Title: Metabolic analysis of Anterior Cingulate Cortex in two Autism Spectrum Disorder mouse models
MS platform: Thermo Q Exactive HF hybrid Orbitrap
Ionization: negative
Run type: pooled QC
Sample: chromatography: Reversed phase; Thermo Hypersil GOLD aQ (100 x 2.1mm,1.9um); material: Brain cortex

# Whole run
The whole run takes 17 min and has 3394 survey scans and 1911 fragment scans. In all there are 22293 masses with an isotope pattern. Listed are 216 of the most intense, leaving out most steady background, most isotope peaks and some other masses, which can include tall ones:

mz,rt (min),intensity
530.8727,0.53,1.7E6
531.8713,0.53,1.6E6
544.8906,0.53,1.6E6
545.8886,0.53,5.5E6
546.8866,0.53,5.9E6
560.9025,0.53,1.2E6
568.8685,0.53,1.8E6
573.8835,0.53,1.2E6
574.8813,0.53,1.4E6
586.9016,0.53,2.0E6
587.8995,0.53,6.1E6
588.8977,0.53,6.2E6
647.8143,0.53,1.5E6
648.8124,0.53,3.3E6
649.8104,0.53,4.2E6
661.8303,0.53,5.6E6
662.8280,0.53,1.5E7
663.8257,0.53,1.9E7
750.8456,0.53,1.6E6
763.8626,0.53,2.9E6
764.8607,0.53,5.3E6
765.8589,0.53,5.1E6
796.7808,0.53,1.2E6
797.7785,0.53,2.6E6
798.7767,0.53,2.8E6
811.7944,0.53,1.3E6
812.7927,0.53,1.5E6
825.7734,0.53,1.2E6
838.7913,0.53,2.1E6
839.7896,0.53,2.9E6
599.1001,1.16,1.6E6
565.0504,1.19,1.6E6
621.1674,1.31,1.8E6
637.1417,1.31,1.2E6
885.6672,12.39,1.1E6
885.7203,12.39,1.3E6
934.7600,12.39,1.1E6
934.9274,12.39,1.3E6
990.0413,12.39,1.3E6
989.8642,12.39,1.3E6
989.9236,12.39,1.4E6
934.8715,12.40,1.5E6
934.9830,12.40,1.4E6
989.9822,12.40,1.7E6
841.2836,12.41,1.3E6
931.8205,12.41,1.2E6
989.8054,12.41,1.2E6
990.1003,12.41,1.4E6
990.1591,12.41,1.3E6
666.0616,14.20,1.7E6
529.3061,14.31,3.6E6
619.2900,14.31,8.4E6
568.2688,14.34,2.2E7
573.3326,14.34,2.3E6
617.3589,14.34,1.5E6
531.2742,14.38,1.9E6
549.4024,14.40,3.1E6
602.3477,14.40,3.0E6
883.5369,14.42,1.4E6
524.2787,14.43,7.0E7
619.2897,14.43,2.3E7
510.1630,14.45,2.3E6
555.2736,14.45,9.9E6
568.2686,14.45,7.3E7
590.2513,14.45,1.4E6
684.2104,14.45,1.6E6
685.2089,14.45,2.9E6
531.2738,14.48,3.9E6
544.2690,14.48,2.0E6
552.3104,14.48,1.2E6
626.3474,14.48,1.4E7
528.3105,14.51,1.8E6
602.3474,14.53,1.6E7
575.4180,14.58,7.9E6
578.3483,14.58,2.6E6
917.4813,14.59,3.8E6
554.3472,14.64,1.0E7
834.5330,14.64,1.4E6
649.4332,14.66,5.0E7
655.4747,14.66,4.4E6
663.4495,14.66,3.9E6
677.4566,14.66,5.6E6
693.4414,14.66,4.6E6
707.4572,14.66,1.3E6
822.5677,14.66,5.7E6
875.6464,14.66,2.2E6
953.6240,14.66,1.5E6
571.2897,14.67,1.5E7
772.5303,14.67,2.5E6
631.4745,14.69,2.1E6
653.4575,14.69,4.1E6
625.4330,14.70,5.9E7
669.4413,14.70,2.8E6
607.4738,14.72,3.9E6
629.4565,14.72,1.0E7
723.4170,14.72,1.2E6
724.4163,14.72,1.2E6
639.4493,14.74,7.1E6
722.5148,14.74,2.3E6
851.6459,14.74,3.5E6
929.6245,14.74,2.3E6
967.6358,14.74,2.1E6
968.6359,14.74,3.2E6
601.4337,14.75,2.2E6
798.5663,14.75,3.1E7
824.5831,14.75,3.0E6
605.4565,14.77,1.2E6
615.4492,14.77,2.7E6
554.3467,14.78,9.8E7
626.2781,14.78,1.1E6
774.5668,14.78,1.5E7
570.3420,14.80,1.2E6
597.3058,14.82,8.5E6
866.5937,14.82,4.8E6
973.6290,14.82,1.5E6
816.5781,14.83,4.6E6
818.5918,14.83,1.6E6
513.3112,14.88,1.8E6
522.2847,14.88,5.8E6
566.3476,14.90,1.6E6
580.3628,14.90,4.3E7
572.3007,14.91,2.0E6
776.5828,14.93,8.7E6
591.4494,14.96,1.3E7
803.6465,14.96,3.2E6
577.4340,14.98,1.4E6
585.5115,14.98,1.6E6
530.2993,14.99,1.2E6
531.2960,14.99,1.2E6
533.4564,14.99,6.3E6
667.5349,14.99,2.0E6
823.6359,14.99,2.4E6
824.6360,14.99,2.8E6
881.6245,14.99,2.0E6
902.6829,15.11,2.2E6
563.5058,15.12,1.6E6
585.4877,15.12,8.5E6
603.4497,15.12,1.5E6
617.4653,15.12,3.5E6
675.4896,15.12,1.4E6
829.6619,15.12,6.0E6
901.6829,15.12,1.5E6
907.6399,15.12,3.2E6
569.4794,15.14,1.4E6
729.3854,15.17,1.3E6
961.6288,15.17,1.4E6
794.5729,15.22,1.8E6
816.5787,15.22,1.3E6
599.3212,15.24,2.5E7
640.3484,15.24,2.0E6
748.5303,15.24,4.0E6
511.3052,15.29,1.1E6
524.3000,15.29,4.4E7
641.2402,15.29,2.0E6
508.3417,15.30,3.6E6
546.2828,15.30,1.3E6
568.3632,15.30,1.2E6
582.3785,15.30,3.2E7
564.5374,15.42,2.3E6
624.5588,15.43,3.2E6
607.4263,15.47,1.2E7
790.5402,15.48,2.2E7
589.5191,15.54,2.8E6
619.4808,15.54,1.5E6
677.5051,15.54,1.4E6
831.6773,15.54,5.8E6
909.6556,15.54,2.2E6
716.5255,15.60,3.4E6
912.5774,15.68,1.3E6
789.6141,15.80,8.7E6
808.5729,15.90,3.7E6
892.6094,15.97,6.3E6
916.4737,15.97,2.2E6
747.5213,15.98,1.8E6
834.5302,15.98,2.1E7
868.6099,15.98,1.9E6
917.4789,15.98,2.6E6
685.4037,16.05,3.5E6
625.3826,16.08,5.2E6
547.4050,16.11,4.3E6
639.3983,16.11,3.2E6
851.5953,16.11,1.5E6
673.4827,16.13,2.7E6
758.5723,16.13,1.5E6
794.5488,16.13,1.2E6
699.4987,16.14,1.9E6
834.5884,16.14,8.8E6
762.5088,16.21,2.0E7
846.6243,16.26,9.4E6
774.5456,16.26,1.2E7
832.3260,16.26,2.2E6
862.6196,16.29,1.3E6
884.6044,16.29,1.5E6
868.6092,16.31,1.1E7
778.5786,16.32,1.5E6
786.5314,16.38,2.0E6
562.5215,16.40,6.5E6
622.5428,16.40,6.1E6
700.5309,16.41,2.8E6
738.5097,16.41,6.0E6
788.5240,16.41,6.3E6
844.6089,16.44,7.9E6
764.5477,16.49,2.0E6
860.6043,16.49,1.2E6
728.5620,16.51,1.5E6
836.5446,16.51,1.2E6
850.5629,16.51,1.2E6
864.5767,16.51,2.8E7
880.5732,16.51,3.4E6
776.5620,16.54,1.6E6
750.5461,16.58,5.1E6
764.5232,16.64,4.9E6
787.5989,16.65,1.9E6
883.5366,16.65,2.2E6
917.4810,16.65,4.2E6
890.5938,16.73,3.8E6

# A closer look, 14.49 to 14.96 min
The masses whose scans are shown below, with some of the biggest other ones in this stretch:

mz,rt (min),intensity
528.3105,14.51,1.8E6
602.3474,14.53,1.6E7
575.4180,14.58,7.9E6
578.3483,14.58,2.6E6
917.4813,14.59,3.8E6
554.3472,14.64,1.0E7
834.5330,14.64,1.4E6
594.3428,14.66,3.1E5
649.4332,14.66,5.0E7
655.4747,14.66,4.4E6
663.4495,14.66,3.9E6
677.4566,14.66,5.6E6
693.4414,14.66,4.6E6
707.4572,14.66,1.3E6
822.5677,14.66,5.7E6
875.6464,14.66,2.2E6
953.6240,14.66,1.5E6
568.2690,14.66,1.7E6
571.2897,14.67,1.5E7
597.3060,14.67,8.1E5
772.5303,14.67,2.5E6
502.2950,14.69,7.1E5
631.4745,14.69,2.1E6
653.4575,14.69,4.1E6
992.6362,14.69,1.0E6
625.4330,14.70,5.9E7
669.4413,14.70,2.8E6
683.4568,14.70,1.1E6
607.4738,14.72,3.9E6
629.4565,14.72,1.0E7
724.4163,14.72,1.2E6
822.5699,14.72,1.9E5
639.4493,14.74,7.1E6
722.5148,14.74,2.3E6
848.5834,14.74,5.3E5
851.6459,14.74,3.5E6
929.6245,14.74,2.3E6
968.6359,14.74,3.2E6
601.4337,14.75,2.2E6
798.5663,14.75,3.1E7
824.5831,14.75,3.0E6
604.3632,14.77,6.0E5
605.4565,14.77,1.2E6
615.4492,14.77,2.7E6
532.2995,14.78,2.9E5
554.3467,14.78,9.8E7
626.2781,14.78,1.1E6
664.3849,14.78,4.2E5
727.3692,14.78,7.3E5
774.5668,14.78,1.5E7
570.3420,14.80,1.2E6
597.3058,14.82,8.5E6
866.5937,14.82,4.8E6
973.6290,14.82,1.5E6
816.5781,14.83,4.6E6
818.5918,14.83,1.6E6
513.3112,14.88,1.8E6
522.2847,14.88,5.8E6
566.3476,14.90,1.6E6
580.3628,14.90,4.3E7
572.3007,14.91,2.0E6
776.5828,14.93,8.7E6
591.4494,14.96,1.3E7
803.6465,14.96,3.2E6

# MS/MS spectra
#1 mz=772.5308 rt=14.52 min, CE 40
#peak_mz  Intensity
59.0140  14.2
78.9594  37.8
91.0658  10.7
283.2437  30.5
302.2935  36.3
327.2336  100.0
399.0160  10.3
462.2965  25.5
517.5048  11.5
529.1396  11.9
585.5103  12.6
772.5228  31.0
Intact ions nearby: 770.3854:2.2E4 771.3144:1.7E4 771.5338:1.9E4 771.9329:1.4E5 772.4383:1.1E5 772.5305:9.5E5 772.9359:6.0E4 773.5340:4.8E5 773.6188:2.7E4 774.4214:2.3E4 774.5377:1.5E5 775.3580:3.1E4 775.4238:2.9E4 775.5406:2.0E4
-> Ion C45H75NO7P-, likely [M-H]- of C45H76NO7P; structure open. Estimated probability 0.94.
Peak formulas, by exact mass: 772.5228 C45H75NO7P- precursor; 327.2336 C22H31O2-; 283.2437 C21H31-; 78.9594 O3P-; 59.0140 C2H3O2-

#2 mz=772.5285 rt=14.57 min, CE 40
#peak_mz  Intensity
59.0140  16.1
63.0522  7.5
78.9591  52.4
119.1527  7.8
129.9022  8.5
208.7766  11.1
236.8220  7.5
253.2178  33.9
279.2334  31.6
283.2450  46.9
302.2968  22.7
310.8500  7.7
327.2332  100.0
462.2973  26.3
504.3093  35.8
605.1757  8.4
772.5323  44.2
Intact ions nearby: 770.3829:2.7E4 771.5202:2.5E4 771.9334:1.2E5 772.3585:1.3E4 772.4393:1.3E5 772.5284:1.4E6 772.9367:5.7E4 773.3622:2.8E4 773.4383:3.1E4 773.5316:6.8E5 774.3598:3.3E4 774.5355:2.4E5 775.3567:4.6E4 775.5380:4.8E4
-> Ion C45H75NO7P-, likely [M-H]- of C45H76NO7P; structure open. This scan alone may not settle the call. Estimated probability 0.93.
Peak formulas, by exact mass: 772.5323 C45H75NO7P- precursor; 504.3093 C25H47NO7P-; 327.2332 C22H31O2-; 279.2334 C18H31O2-; 253.2178 C16H29O2-; 78.9591 O3P-; 59.0140 C2H3O2-

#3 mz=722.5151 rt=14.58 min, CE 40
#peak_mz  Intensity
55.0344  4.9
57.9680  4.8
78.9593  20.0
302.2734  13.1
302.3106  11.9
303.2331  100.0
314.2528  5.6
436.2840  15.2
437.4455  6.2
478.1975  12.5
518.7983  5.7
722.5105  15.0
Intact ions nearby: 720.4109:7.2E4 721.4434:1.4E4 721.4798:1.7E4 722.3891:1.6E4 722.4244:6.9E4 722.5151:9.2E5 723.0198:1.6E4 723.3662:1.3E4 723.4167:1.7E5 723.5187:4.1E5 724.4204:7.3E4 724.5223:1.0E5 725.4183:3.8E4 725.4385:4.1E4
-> Ion C41H73NO7P-, likely [M-H]- of C41H74NO7P; structure open. Estimated probability 0.93.
Peak formulas, by exact mass: 722.5105 C41H73NO7P- precursor; 436.2840 C21H43NO6P-; 303.2331 C20H31O2-; 78.9593 O3P-

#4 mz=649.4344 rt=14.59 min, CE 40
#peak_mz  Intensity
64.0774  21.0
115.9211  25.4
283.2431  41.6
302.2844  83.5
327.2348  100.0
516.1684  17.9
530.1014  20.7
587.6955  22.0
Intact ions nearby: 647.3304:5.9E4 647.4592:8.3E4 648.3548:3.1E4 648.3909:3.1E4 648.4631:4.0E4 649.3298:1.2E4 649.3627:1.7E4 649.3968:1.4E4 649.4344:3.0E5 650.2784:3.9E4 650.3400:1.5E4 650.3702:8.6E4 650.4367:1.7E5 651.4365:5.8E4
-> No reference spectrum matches. Ranked ion formulas (unconfirmed): C37H61O9-, score 0.31.

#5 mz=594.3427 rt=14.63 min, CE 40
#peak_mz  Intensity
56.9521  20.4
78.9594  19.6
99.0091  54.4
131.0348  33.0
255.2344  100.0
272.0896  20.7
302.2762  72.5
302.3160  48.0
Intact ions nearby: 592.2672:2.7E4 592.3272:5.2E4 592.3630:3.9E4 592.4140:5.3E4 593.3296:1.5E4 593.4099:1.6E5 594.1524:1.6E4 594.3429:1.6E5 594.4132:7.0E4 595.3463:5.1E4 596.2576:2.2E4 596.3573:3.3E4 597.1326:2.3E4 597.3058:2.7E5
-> Probably PC 20:1;O2, C28H54NO10P, as [M-H]-. Estimated probability 0.72.
Peak formulas, by exact mass: 255.2344 C16H31O2-; 131.0348 C5H7O4-; 99.0091 C4H3O3-; 78.9594 O3P-

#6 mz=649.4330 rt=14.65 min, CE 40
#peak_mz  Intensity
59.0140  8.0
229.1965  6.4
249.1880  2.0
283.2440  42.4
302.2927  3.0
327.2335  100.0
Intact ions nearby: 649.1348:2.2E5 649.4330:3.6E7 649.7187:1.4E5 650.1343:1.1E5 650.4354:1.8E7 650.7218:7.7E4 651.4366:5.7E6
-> Ion C37H61O9-; neutral C37H62O9, RDBE 7; structure open.
Peak formulas, by exact mass: 327.2335 C22H31O2-; 283.2440 C21H31-; 229.1965 C17H25-; 59.0140 C2H3O2-

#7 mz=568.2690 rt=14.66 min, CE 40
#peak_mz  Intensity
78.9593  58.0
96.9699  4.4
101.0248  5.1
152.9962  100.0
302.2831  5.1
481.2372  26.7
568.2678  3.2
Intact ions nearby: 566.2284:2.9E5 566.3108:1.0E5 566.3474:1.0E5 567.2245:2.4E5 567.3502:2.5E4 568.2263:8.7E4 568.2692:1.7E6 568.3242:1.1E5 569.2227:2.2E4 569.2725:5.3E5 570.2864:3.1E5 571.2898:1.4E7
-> Probably LPS 22:6, C28H44NO9P, as [M-H]-. Estimated probability 0.87.
Peak formulas, by exact mass: 568.2678 C28H43NO9P- precursor; 481.2372 C25H38O7P-; 152.9962 C3H6O5P-; 101.0248 C4H5O3-; 96.9699 H2O4P-; 78.9593 O3P-

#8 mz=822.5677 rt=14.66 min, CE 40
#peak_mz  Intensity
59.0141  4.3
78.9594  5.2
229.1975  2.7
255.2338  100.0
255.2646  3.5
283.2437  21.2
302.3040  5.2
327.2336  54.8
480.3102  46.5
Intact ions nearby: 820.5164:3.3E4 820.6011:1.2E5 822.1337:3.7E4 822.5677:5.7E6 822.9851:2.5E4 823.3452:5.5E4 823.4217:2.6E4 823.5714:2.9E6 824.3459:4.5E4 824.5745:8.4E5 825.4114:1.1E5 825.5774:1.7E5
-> Best ion formula, uncertain: C46H81NO9P-.
Peak formulas, by exact mass: 480.3102 C23H47NO7P-; 327.2336 C22H31O2-; 283.2437 C21H31-; 255.2338 C16H31O2-; 78.9594 O3P-; 59.0141 C2H3O2-

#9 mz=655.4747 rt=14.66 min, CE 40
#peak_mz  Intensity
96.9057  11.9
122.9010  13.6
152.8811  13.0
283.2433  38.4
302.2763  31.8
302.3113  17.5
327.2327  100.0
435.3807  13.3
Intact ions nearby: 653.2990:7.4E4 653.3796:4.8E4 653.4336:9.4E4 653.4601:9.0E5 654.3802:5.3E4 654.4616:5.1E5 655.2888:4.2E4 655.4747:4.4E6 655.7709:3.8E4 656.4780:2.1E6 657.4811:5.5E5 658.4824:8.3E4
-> Best ion formula, uncertain: C44H63O4-. This scan alone may not settle the call.

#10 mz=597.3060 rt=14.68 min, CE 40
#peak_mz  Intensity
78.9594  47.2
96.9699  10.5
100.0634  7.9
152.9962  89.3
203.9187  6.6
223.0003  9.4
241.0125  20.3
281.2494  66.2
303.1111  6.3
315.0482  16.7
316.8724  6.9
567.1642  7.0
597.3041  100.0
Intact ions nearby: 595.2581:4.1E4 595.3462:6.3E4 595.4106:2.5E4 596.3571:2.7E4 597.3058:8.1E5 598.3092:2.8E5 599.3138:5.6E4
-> lysophosphatidylinositol; LPI 18:1; C27H51O12P; [M-H]-.
Peak formulas, by exact mass: 597.3041 C27H50O12P- precursor; 281.2494 C18H33O2-; 241.0125 C6H10O8P-; 152.9962 C3H6O5P-; 96.9699 H2O4P-; 78.9594 O3P-

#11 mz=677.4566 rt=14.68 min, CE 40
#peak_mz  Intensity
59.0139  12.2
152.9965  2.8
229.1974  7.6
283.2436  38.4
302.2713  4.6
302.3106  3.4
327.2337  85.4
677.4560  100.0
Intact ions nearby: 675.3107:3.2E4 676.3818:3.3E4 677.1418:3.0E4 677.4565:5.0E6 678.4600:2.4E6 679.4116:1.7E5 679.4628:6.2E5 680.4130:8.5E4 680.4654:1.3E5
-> A weak lead: PA O-36:6, C39H67O7P, [M-H]-. Estimated probability 0.57.
Peak formulas, by exact mass: 677.4560 C39H66O7P- precursor; 327.2337 C22H31O2-; 283.2436 C21H31-; 229.1974 C17H25-; 59.0139 C2H3O2-

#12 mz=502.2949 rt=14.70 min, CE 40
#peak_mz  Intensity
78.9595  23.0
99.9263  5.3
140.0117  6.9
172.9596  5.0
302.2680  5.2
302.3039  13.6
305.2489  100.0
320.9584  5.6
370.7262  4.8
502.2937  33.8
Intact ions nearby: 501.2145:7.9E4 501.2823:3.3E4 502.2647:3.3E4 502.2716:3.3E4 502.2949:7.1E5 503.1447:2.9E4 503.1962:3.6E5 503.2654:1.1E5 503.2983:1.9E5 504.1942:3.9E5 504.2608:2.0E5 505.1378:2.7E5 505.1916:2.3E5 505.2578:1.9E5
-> Lipid: LPE 20:3 (C25H46NO7P, [M-H]-).
Peak formulas, by exact mass: 502.2937 C25H45NO7P- precursor; 305.2489 C20H33O2-; 140.0117 C2H7NO4P-; 78.9595 O3P-

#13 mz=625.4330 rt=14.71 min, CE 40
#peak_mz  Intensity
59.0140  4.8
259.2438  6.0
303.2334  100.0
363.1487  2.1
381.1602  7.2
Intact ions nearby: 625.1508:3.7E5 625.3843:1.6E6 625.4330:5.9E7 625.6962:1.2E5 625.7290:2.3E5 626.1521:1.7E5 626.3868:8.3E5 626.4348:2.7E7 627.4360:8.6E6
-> Best formula C35H62O9 as [M-H]-; not identified further.
Peak formulas, by exact mass: 303.2334 C20H31O2-; 259.2438 C19H31-; 59.0140 C2H3O2-

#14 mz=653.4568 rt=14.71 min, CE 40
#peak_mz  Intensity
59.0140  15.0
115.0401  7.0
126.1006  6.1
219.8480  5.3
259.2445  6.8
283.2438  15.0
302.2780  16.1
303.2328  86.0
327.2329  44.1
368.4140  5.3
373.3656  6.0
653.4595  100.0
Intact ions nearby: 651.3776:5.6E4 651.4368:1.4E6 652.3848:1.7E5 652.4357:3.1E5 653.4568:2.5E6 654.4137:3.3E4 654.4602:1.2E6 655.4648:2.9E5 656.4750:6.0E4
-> Best ion formula, uncertain: C42H62NaO4-. This ion alone may not settle the call. Estimated probability 0.67.
Peak formulas, by exact mass: 653.4595 C42H62NaO4- precursor; 327.2329 C22H31O2-; 303.2328 C20H31O2-; 283.2438 C21H31-; 259.2445 C19H31-; 115.0401 C5H7O3-; 59.0140 C2H3O2-

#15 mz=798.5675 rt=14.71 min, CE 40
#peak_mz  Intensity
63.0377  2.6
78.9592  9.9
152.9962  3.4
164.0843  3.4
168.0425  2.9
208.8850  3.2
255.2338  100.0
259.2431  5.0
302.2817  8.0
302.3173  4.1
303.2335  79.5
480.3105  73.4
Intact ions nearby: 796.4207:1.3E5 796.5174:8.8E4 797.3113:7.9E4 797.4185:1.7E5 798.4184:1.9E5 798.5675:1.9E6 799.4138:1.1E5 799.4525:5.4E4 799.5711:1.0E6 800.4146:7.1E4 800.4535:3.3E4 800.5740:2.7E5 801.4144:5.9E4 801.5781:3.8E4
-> Best ion formula, uncertain: C44H81NO9P-. This ion alone may not settle the call. Estimated probability 0.80.
Peak formulas, by exact mass: 480.3105 C23H47NO7P-; 303.2335 C20H31O2-; 259.2431 C19H31-; 255.2338 C16H31O2-; 78.9592 O3P-

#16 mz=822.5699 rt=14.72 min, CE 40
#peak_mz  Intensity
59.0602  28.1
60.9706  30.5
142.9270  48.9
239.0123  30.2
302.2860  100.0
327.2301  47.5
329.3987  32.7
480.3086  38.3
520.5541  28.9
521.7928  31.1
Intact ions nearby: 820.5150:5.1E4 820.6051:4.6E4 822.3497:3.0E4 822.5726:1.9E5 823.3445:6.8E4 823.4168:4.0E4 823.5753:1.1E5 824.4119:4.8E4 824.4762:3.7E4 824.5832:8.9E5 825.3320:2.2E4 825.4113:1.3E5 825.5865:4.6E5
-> Best ion formula, uncertain: C46H81NO9P-. This scan alone may not settle the call.

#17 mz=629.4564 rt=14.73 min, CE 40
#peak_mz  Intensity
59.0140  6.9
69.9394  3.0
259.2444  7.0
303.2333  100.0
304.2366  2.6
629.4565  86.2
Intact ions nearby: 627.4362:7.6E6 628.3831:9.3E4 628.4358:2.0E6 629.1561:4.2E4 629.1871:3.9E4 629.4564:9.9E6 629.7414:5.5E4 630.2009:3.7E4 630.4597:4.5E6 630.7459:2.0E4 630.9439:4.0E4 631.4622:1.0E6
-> Best ion formula, uncertain: C40H62NaO4-. This ion alone may not settle the call. Estimated probability 0.78.
Peak formulas, by exact mass: 629.4565 C40H62NaO4- precursor; 303.2333 C20H31O2-; 259.2444 C19H31-; 59.0140 C2H3O2-

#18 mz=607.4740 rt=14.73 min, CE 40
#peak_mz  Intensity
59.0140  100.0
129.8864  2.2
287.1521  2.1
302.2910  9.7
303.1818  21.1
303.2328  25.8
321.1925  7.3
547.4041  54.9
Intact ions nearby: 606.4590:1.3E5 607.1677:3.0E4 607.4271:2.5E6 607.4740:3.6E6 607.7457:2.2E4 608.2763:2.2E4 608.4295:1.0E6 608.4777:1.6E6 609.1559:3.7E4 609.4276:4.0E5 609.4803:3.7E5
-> Best ion formula, uncertain: C40H63O4-. Estimated probability 0.79.
Peak formulas, by exact mass: 303.2328 C20H31O2-; 59.0140 C2H3O2-

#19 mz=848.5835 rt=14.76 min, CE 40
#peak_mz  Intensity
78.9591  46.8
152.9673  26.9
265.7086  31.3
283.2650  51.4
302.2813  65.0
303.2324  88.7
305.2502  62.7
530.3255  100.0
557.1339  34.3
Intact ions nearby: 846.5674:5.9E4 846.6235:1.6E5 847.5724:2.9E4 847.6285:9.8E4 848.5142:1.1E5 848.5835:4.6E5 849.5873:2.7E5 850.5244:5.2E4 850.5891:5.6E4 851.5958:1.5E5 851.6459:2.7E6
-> Ion formula C48H83NO9P-; adduct and structure open. This ion alone may not settle the call. Estimated probability 0.98.
Peak formulas, by exact mass: 530.3255 C27H49NO7P-; 305.2502 C20H33O2-; 283.2650 C18H35O2-; 78.9591 O3P-

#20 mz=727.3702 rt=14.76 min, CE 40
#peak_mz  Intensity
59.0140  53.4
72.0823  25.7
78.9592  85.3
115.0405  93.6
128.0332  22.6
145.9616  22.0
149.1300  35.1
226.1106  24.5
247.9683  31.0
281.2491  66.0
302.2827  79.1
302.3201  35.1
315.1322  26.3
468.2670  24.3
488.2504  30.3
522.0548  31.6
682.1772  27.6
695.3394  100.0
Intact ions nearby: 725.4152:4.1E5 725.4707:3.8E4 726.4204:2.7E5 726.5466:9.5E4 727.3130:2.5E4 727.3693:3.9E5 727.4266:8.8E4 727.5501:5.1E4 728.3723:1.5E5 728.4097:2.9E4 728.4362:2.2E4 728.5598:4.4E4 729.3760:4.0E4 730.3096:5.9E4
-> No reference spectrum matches. Formula: undetermined.

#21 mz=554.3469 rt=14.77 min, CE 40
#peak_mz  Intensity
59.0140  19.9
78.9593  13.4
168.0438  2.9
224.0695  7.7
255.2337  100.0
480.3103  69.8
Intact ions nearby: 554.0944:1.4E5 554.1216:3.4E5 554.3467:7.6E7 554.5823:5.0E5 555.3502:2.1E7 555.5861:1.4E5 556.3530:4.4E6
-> Probably LPC 16:0, C24H50NO7P, as [M+CH3COO]-. Estimated probability 0.76.
Peak formulas, by exact mass: 480.3103 C23H47NO7P-; 255.2337 C16H31O2-; 224.0695 C7H15NO5P-; 78.9593 O3P-; 59.0140 C2H3O2-

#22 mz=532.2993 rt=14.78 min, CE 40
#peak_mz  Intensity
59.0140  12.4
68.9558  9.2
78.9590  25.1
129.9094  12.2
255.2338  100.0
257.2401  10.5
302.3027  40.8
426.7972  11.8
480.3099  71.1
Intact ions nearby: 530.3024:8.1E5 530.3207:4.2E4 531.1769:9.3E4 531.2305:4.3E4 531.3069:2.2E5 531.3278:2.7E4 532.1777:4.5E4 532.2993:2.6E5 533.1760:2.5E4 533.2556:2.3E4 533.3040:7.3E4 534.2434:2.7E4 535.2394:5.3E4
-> Best ion formula, uncertain: C24H50ClNO7P-. The selected precursor is its M+2 isotope peak. Estimated probability 0.60.

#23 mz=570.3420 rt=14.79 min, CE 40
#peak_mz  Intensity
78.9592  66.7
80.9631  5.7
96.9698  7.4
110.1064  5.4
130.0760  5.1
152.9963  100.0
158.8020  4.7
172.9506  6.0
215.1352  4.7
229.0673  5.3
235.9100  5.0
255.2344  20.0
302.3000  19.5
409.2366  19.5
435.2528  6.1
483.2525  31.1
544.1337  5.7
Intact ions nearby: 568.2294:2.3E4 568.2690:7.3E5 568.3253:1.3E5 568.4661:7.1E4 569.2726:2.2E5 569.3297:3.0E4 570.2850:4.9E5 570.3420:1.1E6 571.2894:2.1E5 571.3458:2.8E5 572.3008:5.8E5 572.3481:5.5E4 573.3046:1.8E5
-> The ion is best explained as C26H53NO10P-.
Peak formulas, by exact mass: 435.2528 C21H40O7P-; 409.2366 C19H38O7P-; 255.2344 C16H31O2-; 229.0673 C17H9O-; 152.9963 C3H6O5P-; 96.9698 H2O4P-; 78.9592 O3P-

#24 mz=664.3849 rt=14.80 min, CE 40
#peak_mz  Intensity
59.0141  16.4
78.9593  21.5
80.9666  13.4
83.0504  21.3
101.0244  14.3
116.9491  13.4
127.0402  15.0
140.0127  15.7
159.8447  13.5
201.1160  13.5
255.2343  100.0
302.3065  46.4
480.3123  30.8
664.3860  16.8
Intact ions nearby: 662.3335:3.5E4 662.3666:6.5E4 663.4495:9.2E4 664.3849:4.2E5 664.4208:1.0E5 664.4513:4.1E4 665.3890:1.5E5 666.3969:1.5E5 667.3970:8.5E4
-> A weak lead: PC 24:2;O3, C32H60NO11P, [M-H]-. Estimated probability 0.61.
Peak formulas, by exact mass: 664.3860 C32H59NO11P- precursor; 302.3065 C18H40NO2-; 255.2343 C16H31O2-; 201.1160 C13H15NO-•; 140.0127 C2H7NO4P-; 127.0402 C6H7O3-; 101.0244 C4H5O3-; 83.0504 C5H7O-; 78.9593 O3P-; 59.0141 C2H3O2-

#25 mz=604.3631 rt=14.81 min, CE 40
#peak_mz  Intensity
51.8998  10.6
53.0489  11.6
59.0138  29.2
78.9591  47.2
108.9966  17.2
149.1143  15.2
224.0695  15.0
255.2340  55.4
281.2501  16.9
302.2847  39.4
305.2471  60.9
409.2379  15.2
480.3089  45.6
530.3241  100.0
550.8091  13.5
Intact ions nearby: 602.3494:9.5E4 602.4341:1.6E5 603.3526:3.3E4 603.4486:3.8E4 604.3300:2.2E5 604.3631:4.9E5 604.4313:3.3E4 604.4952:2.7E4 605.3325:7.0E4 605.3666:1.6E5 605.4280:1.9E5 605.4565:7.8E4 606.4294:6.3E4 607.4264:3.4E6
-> Ion formula C30H55NO9P-; adduct and structure open.

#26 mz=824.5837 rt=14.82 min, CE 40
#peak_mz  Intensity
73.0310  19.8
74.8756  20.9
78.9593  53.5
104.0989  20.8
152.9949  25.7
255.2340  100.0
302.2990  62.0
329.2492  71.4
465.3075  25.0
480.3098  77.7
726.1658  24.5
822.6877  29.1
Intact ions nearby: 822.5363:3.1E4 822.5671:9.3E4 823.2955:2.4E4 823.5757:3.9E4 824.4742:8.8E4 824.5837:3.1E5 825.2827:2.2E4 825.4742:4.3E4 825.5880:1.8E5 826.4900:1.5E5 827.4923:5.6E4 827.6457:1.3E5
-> Ion C46H83NO9P-, likely [M+HCOO]- of C45H82NO7P; structure open. Estimated probability 0.81.
Peak formulas, by exact mass: 480.3098 C23H47NO7P-; 329.2492 C22H33O2-; 255.2340 C16H31O2-; 78.9593 O3P-

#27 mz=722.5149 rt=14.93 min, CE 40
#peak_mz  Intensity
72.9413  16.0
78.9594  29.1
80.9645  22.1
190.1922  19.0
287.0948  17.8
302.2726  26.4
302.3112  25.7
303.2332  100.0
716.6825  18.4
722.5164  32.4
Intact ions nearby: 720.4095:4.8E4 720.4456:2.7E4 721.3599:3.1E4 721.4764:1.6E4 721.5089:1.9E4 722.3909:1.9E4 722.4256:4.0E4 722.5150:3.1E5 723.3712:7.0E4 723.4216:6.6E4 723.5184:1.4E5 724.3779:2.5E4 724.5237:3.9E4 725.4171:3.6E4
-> Ion C41H73NO7P-, likely [M-H]- of C41H74NO7P; structure open. Estimated probability 0.72. Class: Glycerophospholipids.
Peak formulas, by exact mass: 722.5164 C41H73NO7P- precursor; 303.2332 C20H31O2-; 78.9594 O3P-

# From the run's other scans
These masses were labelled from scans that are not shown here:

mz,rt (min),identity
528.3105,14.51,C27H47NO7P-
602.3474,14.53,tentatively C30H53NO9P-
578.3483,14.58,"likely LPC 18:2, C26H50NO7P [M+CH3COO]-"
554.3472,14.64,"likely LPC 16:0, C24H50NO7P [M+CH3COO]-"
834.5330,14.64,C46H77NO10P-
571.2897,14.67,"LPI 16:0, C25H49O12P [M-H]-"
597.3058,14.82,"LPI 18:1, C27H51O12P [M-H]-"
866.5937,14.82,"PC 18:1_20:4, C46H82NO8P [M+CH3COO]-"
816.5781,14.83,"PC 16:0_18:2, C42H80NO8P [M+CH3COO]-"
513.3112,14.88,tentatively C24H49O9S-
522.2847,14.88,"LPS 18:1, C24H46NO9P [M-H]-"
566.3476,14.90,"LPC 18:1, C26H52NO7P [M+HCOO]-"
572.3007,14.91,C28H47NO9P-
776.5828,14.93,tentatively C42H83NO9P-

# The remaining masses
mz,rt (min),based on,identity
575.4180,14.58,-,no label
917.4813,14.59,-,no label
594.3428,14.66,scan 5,"likely PC 20:1;O2, C28H54NO10P [M-H]-"
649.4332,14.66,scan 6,C37H61O9-
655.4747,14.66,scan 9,tentatively C44H63O4-
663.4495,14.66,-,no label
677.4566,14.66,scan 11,"tentatively PA O-36:6, C39H67O7P [M-H]-"
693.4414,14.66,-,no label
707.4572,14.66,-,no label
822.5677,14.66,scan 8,tentatively C46H81NO9P-
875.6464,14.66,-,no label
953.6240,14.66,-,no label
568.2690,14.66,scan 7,"likely LPS 22:6, C28H44NO9P [M-H]-"
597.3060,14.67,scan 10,"LPI 18:1, C27H51O12P [M-H]-"
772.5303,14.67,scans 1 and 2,probably C45H76NO7P [M-H]-
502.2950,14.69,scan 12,"LPE 20:3, C25H46NO7P [M-H]-"
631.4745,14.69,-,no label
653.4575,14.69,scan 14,tentatively C42H62NaO4-
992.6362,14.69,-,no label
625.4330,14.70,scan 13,probably C35H62O9 [M-H]-
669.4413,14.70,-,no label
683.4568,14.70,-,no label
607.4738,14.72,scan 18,tentatively C40H63O4-
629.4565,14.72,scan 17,tentatively C40H62NaO4-
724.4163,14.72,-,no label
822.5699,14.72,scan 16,tentatively C46H81NO9P-
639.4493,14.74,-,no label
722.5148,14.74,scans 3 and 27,probably C41H74NO7P [M-H]-
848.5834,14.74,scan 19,probably C48H83NO9P-
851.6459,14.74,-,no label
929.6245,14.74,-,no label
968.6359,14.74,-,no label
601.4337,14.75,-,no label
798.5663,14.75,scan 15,tentatively C44H81NO9P-
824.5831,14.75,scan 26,probably C45H82NO7P [M+HCOO]-
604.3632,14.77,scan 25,probably C30H55NO9P-
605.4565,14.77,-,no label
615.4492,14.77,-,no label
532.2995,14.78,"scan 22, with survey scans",probably an isotope peak of 530.3021
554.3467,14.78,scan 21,"likely LPC 16:0, C24H50NO7P [M+CH3COO]-"
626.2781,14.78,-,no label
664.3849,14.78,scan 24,"tentatively PC 24:2;O3, C32H60NO11P [M-H]-"
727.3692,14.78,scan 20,no label
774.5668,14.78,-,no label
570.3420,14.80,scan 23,C26H53NO10P-
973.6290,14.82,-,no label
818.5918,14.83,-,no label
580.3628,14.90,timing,probably [M+CH3COO]- of the molecule that gives 566.3476 (LPC 18:1)
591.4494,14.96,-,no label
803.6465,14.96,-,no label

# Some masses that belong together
- At 14.90 min, 2 masses probably come from one molecule, LPC 18:1 (C26H52NO7P): 566.3476 [M+HCOO]- and 580.3628 [M+CH3COO]-.